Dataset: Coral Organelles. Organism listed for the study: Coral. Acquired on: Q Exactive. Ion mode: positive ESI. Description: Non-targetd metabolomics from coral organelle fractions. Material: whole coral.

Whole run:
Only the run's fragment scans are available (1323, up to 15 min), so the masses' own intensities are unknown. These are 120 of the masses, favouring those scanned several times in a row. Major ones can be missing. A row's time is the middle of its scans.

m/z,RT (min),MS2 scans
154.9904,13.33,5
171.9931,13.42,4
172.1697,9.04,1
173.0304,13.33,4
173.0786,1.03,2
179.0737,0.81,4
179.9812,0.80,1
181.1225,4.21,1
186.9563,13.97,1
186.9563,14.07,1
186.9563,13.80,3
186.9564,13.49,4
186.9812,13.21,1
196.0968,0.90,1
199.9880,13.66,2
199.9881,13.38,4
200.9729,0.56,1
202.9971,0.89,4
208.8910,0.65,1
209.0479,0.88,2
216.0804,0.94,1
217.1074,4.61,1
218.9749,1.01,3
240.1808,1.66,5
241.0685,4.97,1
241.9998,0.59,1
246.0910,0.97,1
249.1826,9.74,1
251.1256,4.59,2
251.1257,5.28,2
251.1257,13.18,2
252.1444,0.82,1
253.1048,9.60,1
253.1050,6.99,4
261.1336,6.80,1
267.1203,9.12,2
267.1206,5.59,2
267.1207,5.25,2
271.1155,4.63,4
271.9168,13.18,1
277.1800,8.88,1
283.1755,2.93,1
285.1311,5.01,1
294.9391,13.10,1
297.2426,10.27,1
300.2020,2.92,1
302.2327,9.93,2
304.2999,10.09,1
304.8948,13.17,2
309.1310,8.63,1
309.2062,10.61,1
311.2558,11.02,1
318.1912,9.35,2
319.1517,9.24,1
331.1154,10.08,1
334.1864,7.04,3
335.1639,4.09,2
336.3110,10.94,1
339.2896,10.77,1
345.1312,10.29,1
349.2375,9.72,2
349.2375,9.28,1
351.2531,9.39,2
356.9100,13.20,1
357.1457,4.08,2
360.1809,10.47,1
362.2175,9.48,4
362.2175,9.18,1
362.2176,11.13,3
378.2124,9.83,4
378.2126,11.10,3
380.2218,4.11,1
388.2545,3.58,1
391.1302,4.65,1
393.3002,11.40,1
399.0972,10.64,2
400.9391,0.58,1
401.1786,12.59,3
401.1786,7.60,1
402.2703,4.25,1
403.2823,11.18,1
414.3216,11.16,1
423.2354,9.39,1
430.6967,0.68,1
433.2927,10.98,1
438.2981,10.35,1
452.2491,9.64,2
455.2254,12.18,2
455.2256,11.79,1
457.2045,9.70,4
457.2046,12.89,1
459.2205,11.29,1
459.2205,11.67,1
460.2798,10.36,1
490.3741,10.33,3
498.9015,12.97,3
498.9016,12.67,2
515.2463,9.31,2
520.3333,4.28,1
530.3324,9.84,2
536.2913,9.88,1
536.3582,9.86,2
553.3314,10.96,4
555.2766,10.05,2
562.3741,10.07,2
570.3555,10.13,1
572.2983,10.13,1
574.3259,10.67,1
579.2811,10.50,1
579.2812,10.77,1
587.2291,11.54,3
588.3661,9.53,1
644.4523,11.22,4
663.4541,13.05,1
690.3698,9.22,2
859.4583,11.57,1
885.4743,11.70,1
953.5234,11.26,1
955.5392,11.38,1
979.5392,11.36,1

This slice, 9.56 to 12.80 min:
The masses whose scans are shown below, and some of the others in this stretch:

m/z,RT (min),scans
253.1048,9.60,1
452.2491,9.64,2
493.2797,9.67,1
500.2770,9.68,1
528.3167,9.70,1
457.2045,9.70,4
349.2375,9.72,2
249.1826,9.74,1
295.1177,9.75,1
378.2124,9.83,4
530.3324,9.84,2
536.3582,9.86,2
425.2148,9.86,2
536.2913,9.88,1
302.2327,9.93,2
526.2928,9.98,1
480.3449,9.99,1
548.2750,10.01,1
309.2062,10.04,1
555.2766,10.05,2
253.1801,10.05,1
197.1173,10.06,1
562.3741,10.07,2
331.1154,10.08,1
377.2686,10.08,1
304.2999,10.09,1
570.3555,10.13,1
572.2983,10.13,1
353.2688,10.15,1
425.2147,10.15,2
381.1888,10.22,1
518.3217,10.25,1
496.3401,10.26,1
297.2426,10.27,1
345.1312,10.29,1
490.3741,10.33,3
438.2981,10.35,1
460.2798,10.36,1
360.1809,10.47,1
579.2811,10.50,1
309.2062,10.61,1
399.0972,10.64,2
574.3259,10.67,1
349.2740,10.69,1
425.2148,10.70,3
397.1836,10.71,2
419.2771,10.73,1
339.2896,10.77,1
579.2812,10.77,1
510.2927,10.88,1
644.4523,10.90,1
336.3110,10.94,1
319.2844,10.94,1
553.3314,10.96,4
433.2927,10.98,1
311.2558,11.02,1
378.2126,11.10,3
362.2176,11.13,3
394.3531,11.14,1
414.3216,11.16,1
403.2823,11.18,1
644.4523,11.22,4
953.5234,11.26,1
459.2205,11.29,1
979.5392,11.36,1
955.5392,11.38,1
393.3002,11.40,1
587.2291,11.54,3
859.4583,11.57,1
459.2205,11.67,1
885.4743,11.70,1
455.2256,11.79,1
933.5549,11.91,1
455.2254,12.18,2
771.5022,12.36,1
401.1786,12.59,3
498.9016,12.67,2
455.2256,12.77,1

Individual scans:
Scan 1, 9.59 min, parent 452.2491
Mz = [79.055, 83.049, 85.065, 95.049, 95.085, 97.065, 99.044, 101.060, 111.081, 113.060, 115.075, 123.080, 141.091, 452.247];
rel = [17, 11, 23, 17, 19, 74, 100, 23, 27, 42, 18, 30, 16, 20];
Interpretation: C20H38NO10+; most likely C20H34O10 as [M+NH4]+. No structure assigned. Estimated probability 0.76.
Assigned peaks:
79.055 C6H7+
83.049 C5H7O+
85.065 C5H9O+
95.049 C6H7O+
95.085 C7H11+
97.065 C6H9O+
99.044 C5H7O2+
101.060 C5H9O2+
111.081 C7H11O+
113.060 C6H9O2+
115.075 C6H11O2+
141.091 C8H13O2+
452.247 C20H38NO10+ precursor

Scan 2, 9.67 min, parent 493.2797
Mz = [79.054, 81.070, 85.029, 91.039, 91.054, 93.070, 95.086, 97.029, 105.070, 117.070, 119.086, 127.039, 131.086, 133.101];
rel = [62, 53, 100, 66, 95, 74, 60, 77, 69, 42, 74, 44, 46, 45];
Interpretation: Ion formula C27H41O8+; adduct and structure open. Estimated probability 0.97.
Assigned peaks:
79.054 C6H7+
81.070 C6H9+
85.029 C4H5O2+
91.039 C3H7O3+
91.054 C7H7+
93.070 C7H9+
95.086 C7H11+
97.029 C5H5O2+
105.070 C8H9+
117.070 C9H9+
119.086 C9H11+
127.039 C6H7O3+
131.086 C10H11+
133.101 C10H13+

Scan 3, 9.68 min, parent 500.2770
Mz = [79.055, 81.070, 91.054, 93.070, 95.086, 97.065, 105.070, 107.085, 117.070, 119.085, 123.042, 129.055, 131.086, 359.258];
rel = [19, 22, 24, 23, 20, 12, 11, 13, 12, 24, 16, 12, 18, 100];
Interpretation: Fragments are those of a lysophosphatidylethanolamine. Mass fits LPE 20:5, C25H42NO7P, as [M+H]+.
Assigned peaks:
79.055 C6H7+
81.070 C6H9+
91.054 C7H7+
93.070 C7H9+
95.086 C7H11+
97.065 C6H9O+
105.070 C8H9+
107.085 C8H11+
117.070 C9H9+
119.085 C9H11+
129.055 C6H9O3+
131.086 C10H11+
359.258 C23H35O3+

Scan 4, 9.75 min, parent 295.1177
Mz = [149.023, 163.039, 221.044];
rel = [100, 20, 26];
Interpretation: C15H19O6+; most likely C15H18O6 as [M+H]+. No structure assigned. Estimated probability 0.99. Class: Benzene and substituted derivatives.
Assigned peaks:
149.023 C8H5O3+
163.039 C9H7O3+
221.044 C11H9O5+ (C4H10O lost)

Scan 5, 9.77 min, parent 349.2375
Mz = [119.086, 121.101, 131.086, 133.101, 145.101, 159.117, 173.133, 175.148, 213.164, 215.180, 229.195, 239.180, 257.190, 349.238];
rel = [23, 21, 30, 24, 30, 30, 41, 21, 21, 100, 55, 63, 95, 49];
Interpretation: Ion formula C21H33O4+; adduct and structure open. Estimated probability 1.00.
Assigned peaks:
119.086 C9H11+
121.101 C9H13+
131.086 C10H11+
133.101 C10H13+
145.101 C11H13+
159.117 C12H15+
173.133 C13H17+
175.148 C13H19+
213.164 C16H21+
215.180 C16H23+
229.195 C17H25+
239.180 C18H23+
257.190 C18H25O+ (C3H8O3 lost)
349.238 C21H33O4+ precursor

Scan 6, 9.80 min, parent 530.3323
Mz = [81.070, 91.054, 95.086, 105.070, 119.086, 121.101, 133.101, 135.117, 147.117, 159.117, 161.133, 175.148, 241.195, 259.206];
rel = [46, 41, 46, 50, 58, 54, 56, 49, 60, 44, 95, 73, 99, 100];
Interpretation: C27H48NO9+; most likely C27H44O9 as [M+NH4]+. No structure assigned. Estimated probability 0.97.
Assigned peaks:
81.070 C6H9+
91.054 C7H7+
95.086 C7H11+
105.070 C8H9+
119.086 C9H11+
121.101 C9H13+
133.101 C10H13+
135.117 C10H15+
147.117 C11H15+
159.117 C12H15+
161.133 C12H17+
175.148 C13H19+
241.195 C18H25+
259.206 C18H27O+

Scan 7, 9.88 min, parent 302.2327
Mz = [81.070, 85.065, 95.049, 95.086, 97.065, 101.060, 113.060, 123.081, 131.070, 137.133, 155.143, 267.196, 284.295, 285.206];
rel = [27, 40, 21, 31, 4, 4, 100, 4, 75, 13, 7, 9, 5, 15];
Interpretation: Ion formula C16H32NO4+; adduct and structure open. Estimated probability 1.00.
Assigned peaks:
81.070 C6H9+
85.065 C5H9O+
95.049 C6H7O+
95.086 C7H11+
113.060 C6H9O2+
131.070 C6H11O3+
137.133 C10H17+
155.143 C10H19O+
267.196 C16H27O3+ (H2O + NH3 lost)
285.206 C16H29O4+ (NH3 lost)

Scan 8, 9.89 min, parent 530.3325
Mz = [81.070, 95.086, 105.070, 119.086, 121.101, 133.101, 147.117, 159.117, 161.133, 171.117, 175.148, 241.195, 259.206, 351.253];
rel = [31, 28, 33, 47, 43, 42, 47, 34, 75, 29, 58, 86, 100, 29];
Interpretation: C27H48NO9+; most likely C27H44O9 as [M+NH4]+. No structure assigned. Estimated probability 0.97.
Assigned peaks:
81.070 C6H9+
95.086 C7H11+
105.070 C8H9+
119.086 C9H11+
121.101 C9H13+
133.101 C10H13+
147.117 C11H15+
159.117 C12H15+
161.133 C12H17+
171.117 C13H15+
175.148 C13H19+
241.195 C18H25+
259.206 C18H27O+
351.253 C21H35O4+

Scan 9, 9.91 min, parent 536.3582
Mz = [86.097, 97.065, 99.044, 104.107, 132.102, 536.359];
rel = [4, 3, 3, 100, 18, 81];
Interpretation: Formula only (level 4): ion C30H50NO7+; adduct uncertain.
Assigned peaks:
104.107 C5H14NO+
132.102 C6H14NO2+
536.359 C30H50NO7+ precursor

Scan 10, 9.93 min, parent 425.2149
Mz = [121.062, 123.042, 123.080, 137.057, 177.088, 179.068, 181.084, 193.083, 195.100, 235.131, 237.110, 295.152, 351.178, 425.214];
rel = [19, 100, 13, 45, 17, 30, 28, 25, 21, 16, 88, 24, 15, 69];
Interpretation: C20H34NaO8+; most likely C20H34O8 as [M+Na]+. No structure assigned. Estimated probability 0.92.
Assigned peaks:
121.062 C6H10NaO+
137.057 C6H10NaO2+
177.088 C9H14NaO2+
179.068 C8H12NaO3+
181.084 C8H14NaO3+
193.083 C9H14NaO3+
195.100 C9H16NaO3+
235.131 C12H20NaO3+
237.110 C11H18NaO4+
295.152 C14H24NaO5+
351.178 C17H28NaO6+ (C3H6O2 lost)
425.214 C20H34NaO8+ precursor

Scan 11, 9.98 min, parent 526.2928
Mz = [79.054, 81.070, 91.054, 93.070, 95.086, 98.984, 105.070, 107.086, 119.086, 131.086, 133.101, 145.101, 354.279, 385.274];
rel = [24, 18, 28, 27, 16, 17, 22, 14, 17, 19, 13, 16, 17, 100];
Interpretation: LPE 22:6, C27H44NO7P, [M+H]+; lysophosphatidylethanolamine by its class-specific fragments. Double-bond position and branching are not determined.
Assigned peaks:
79.054 C6H7+
81.070 C6H9+
91.054 C7H7+
93.070 C7H9+
95.086 C7H11+
98.984 H4O4P+
105.070 C8H9+
107.086 C8H11+
119.086 C9H11+
131.086 C10H11+
133.101 C10H13+
145.101 C11H13+
354.279 C24H36NO+
385.274 C25H37O3+

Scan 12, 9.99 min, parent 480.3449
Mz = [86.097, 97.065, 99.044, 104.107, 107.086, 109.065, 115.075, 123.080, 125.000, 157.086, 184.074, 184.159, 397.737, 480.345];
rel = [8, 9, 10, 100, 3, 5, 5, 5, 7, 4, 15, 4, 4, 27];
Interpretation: C24H51NO6P+; most likely C24H50NO6P as [M+H]+. No structure assigned. Estimated probability 0.91. Class: Glycerophospholipids.
Assigned peaks:
86.097 C5H12N+
97.065 C6H9O+
99.044 C5H7O2+
104.107 C5H14NO+
109.065 C7H9O+
115.075 C6H11O2+
125.000 C2H6O4P+
184.074 C5H15NO4P+
480.345 C24H51NO6P+ precursor

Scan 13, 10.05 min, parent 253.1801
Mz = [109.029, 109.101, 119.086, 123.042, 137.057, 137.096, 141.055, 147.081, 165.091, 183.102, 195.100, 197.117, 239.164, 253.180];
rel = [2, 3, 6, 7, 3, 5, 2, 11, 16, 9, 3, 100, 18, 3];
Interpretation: C15H25O3+; most likely C15H24O3 as [M+H]+. No structure assigned. Estimated probability 0.91.
Assigned peaks:
119.086 C9H11+
137.096 C9H13O+
165.091 C10H13O2+ (C5H12O lost)
183.102 C10H15O3+ (C5H10 lost)
197.117 C11H17O3+ (C4H8 lost)
239.164 C14H23O3+ (CH2 lost)
253.180 C15H25O3+ precursor

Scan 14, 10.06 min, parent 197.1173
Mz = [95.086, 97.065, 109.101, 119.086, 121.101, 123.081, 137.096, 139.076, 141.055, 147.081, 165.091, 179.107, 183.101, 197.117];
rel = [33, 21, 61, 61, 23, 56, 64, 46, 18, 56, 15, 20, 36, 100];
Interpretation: Ion formula C11H17O3+; adduct and structure open. Estimated probability 1.00.
Assigned peaks:
95.086 C7H11+
97.065 C6H9O+
109.101 C8H13+ (C3H4O3 lost)
119.086 C9H11+ (C2H6O3 lost)
121.101 C9H13+ (C2H4O3 lost)
137.096 C9H13O+ (C2H4O2 lost)
139.076 C8H11O2+ (C3H6O lost)
141.055 C7H9O3+ (C4H8 lost)
147.081 C10H11O+
165.091 C10H13O2+ (CH4O lost)
179.107 C11H15O2+ (H2O lost)
183.101 C10H15O3+ (CH2 lost)
197.117 C11H17O3+ precursor

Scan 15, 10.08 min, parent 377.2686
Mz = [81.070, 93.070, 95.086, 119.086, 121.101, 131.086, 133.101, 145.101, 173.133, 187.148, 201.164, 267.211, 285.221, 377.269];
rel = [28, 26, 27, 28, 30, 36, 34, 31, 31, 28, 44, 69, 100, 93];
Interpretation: Ion formula C23H37O4+; adduct and structure open. Estimated probability 1.00.
Assigned peaks:
81.070 C6H9+
93.070 C7H9+
95.086 C7H11+
119.086 C9H11+
121.101 C9H13+
131.086 C10H11+
133.101 C10H13+
145.101 C11H13+
173.133 C13H17+
187.148 C14H19+
201.164 C15H21+
267.211 C20H27+
285.221 C20H29O+ (C3H8O3 lost)
377.269 C23H37O4+ precursor

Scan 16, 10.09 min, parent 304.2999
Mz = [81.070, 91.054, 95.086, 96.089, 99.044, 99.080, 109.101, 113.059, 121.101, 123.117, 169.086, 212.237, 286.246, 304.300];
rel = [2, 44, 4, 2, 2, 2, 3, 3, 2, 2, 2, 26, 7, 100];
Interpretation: Benzododecinium, CCCCCCCCCCCC[N+](C)(C)Cc1ccccc1 or a close isomer (C21H38N, [M]+). Estimated probability 0.92. Class: Benzene and substituted derivatives.
Assigned peaks:
81.070 C6H9+
91.054 C7H7+
95.086 C7H11+
109.101 C8H13+
121.101 C9H13+
212.237 C14H30N+ (C7H8 lost)
304.300 C21H38N+ precursor

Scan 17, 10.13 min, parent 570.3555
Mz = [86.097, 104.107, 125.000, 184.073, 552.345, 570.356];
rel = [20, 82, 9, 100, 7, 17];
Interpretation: Level 3: LPC 22:5 | C30H52NO7P | [M+H]+.
Assigned peaks:
86.097 C5H12N+
104.107 C5H14NO+
125.000 C2H6O4P+
184.073 C5H15NO4P+
552.345 C30H51NO6P+ (H2O lost)
570.356 C30H53NO7P+ precursor

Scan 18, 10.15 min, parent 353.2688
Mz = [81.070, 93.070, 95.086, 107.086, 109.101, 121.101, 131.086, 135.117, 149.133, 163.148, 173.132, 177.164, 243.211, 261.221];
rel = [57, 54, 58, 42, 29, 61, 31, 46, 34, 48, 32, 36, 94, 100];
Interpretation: Ion formula C21H37O4+; adduct and structure open. Estimated probability 1.00. Class: Fatty Acyls.
Assigned peaks:
81.070 C6H9+
93.070 C7H9+
95.086 C7H11+
107.086 C8H11+
109.101 C8H13+
121.101 C9H13+
131.086 C10H11+
135.117 C10H15+
149.133 C11H17+
163.148 C12H19+
173.132 C13H17+
177.164 C13H21+
243.211 C18H27+
261.221 C18H29O+ (C3H8O3 lost)

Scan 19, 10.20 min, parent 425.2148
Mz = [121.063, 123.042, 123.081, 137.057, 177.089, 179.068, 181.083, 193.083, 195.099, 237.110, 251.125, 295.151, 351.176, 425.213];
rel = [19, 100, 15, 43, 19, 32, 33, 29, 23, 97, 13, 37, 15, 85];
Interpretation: C20H34NaO8+; most likely C20H34O8 as [M+Na]+. No structure assigned. Estimated probability 0.92.
Assigned peaks:
121.063 C6H10NaO+
137.057 C6H10NaO2+
177.089 C9H14NaO2+
179.068 C8H12NaO3+
181.083 C8H14NaO3+
193.083 C9H14NaO3+
195.099 C9H16NaO3+
237.110 C11H18NaO4+
251.125 C12H20NaO4+
295.151 C14H24NaO5+
425.213 C20H34NaO8+ precursor

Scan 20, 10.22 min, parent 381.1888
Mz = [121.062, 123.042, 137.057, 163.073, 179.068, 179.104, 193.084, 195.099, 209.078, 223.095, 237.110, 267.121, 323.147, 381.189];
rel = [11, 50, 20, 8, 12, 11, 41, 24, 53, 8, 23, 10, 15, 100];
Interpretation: C18H30NaO7+; most likely C18H30O7 as [M+Na]+. No structure assigned. Estimated probability 0.95.
Assigned peaks:
121.062 C6H10NaO+
137.057 C6H10NaO2+
163.073 C8H12NaO2+
179.068 C8H12NaO3+
179.104 C9H16NaO2+
193.084 C9H14NaO3+
195.099 C9H16NaO3+
209.078 C9H14NaO4+
223.095 C10H16NaO4+
237.110 C11H18NaO4+
267.121 C12H20NaO5+
323.147 C15H24NaO6+ (C3H6O lost)
381.189 C18H30NaO7+ precursor

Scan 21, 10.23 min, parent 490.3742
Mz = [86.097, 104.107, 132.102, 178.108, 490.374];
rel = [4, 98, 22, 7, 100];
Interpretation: Ion formula C26H52NO7+; adduct and structure open. Estimated probability 0.99.
Assigned peaks:
86.097 C5H12N+
104.107 C5H14NO+
132.102 C6H14NO2+
178.108 C7H16NO4+
490.374 C26H52NO7+ precursor

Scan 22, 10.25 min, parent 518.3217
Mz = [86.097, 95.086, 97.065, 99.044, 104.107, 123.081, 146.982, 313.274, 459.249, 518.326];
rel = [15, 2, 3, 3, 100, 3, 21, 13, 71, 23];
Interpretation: [M+Na]+ of LPC 16:0, C24H50NO7P; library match, given at the level the spectrum supports. Branching and the place of the chain on the backbone are not determined. Class: lysophosphatidylcholine.
Assigned peaks:
86.097 C5H12N+
95.086 C7H11+
104.107 C5H14NO+
146.982 C2H5NaO4P+
313.274 C19H37O3+
459.249 C21H41NaO7P+ (C3H9N lost)
518.326 C24H50NNaO7P+ precursor

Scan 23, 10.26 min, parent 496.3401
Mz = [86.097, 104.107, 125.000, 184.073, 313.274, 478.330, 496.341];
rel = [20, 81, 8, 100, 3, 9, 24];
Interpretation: Appears at about the same time as scan 22, and the two masses fit one molecule, C24H50NO7P, as [M+Na]+ there and [M+H]+ here. Lipid: LPC 16:0 (C24H50NO7P, [M+H]+).
Assigned peaks:
86.097 C5H12N+
104.107 C5H14NO+
125.000 C2H6O4P+
184.073 C5H15NO4P+
478.330 C24H49NO6P+ (H2O lost)
496.341 C24H51NO7P+ precursor

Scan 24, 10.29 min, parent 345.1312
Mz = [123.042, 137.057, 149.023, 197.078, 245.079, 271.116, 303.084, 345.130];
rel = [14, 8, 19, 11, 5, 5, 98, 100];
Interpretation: C17H22NaO6+; most likely C17H22O6 as [M+Na]+. No structure assigned. Estimated probability 1.00. Class: Benzene and substituted derivatives.
Assigned peaks:
137.057 C6H10NaO2+
149.023 C8H5O3+
197.078 C8H14NaO4+
245.079 C12H14NaO4+
303.084 C14H16NaO6+ (C3H6 lost)
345.130 C17H22NaO6+ precursor

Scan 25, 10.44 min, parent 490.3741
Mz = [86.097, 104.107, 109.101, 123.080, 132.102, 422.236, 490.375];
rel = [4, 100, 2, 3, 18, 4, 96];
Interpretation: Ion formula C26H52NO7+; adduct and structure open. Estimated probability 0.99.
Assigned peaks:
104.107 C5H14NO+
132.102 C6H14NO2+
490.375 C26H52NO7+ precursor

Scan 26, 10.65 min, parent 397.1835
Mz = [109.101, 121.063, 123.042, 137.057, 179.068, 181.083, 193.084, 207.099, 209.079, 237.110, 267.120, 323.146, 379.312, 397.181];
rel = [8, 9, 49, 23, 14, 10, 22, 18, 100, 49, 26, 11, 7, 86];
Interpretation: C18H30NaO8+; most likely C18H30O8 as [M+Na]+. No structure assigned. Estimated probability 0.91.
Assigned peaks:
109.101 C8H13+
121.063 C6H10NaO+
137.057 C6H10NaO2+
179.068 C8H12NaO3+
193.084 C9H14NaO3+
207.099 C10H16NaO3+
209.079 C9H14NaO4+
237.110 C11H18NaO4+
267.120 C12H20NaO5+
323.146 C15H24NaO6+ (C3H6O2 lost)
397.181 C18H30NaO8+ precursor

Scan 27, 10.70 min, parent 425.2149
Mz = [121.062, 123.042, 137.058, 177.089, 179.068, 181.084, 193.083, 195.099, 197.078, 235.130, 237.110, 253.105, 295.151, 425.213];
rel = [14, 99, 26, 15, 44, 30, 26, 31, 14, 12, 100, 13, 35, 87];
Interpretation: C20H34NaO8+; most likely C20H34O8 as [M+Na]+. No structure assigned. Estimated probability 0.93.
Assigned peaks:
121.062 C6H10NaO+
137.058 C6H10NaO2+
177.089 C9H14NaO2+
179.068 C8H12NaO3+
181.084 C8H14NaO3+
193.083 C9H14NaO3+
195.099 C9H16NaO3+
197.078 C8H14NaO4+
235.130 C12H20NaO3+
237.110 C11H18NaO4+
253.105 C11H18NaO5+
295.151 C14H24NaO5+
425.213 C20H34NaO8+ precursor

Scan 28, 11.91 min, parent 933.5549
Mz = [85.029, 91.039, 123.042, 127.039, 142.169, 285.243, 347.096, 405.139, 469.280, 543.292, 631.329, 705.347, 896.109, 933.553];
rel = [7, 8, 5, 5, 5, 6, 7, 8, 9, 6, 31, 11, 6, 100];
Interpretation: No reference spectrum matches. No confident formula. Small ions: 127.039 C6H7O3+, 91.039 C3H7O3+, 85.029 C4H5O2+.

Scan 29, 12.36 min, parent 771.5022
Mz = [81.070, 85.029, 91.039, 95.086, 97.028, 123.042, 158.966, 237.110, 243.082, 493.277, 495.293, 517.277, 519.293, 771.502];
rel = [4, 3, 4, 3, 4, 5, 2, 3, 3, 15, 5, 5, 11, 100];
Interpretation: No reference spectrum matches. No confident formula. Small ions: 97.028 C5H5O2+, 95.086 C7H11+, 91.039 C3H7O3+, 85.029 C4H5O2+.

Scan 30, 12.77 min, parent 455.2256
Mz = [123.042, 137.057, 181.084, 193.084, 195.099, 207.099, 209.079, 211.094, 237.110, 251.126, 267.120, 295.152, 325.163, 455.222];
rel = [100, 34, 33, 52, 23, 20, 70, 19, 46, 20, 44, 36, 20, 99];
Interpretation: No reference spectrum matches. Tentative formulas, best first: C21H36NaO9+, score 0.32.

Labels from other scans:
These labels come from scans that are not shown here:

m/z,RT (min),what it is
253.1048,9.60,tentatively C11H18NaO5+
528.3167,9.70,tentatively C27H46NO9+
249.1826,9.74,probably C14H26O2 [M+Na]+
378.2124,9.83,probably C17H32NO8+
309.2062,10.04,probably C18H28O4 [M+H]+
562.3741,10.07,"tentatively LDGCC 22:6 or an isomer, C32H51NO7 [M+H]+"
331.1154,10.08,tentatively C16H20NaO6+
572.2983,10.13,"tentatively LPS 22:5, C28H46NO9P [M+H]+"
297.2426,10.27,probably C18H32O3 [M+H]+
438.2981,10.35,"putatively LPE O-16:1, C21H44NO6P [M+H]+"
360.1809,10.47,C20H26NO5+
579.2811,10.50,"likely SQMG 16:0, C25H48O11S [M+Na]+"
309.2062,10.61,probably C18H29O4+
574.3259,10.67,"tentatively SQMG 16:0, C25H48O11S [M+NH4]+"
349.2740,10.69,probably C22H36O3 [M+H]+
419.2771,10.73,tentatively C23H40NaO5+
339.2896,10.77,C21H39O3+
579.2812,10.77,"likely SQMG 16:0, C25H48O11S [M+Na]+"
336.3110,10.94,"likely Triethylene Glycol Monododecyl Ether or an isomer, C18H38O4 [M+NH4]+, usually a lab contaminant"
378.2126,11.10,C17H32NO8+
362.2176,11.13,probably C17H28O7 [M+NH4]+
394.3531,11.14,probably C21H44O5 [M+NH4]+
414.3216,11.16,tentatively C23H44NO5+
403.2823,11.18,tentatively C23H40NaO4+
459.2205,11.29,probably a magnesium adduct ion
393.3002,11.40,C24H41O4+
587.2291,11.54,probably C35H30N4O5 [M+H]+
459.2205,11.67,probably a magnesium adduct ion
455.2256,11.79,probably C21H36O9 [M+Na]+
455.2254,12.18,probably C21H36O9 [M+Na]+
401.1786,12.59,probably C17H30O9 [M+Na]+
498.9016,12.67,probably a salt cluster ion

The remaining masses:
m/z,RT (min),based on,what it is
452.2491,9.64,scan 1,probably C20H34O10 [M+NH4]+
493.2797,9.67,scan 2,C27H41O8+
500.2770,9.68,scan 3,"LPE 20:5, C25H42NO7P [M+H]+"
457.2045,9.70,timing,probably [M+Na]+ of the molecule that gives 452.2491 (C20H34O10)
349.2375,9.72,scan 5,C21H33O4+
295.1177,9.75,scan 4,probably C15H18O6 [M+H]+
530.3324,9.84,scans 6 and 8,probably C27H44O9 [M+NH4]+
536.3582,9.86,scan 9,C30H50NO7+
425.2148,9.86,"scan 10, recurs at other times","probably C20H34O8 [M+Na]+ (perhaps background, or a peak's tail)"
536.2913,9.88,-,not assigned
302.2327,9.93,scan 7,C16H32NO4+
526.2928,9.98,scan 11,"LPE 22:6, C27H44NO7P [M+H]+"
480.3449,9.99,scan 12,probably C24H50NO6P [M+H]+
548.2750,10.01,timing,probably [M+Na]+ of the molecule that gives 526.2928 (LPE 22:6)
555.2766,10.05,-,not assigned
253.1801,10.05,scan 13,probably C15H24O3 [M+H]+
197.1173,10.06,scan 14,C11H17O3+
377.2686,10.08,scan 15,C23H37O4+
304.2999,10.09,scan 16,"Benzododecinium or an isomer, C21H38N [M]+, usually a lab contaminant"
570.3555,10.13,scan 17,"LPC 22:5, C30H52NO7P [M+H]+"
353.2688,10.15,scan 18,C21H37O4+
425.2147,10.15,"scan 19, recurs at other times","probably C20H34O8 [M+Na]+ (perhaps background, or a peak's tail)"
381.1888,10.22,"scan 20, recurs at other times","probably C18H30O7 [M+Na]+ (perhaps background, or a peak's tail)"
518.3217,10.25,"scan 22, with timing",probably [M+Na]+ of the molecule that gives 496.3401 (LPC 16:0)
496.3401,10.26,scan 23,"LPC 16:0, C24H50NO7P [M+H]+"
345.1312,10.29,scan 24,probably C17H22O6 [M+Na]+
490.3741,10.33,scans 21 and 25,C26H52NO7+
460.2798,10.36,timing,probably [M+Na]+ of the molecule that gives 438.2981 (putatively LPE O-16:1)
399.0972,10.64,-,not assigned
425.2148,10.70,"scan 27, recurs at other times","probably C20H34O8 [M+Na]+ (perhaps background, or a peak's tail)"
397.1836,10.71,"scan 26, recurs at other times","probably C18H30O8 [M+Na]+ (perhaps background, or a peak's tail)"
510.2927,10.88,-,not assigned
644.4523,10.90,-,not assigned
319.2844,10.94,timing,"probably [M+H]+ of the molecule that gives 336.3110 (likely Triethylene Glycol Monododecyl Ether or an isomer), usually a lab contaminant"
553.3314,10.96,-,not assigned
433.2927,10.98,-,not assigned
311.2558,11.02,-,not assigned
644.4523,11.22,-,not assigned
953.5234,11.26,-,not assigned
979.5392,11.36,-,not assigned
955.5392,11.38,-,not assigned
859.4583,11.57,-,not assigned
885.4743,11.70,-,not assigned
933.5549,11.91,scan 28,not assigned
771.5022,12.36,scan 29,not assigned
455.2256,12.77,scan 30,not assigned

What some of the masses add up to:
- At 9.64 min, 2 masses probably come from one molecule, C20H34O10: 452.2491 [M+NH4]+ and 457.2045 [M+Na]+.
- At 9.98 min, 2 masses probably come from one molecule, LPE 22:6 (C27H44NO7P): 526.2928 [M+H]+ and 548.2750 [M+Na]+.
- At 10.26 min, 2 masses probably come from one molecule, LPC 16:0 (C24H50NO7P): 496.3401 [M+H]+ and 518.3217 [M+Na]+.
- At 10.35 min, 2 masses probably come from one molecule, putatively LPE O-16:1 (C21H44NO6P): 438.2981 [M+H]+ and 460.2798 [M+Na]+.
- At 10.94 min, 2 masses probably come from one molecule, likely Triethylene Glycol Monododecyl Ether or an isomer (C18H38O4), usually a lab contaminant: 336.3110 [M+NH4]+ and 319.2844 [M+H]+.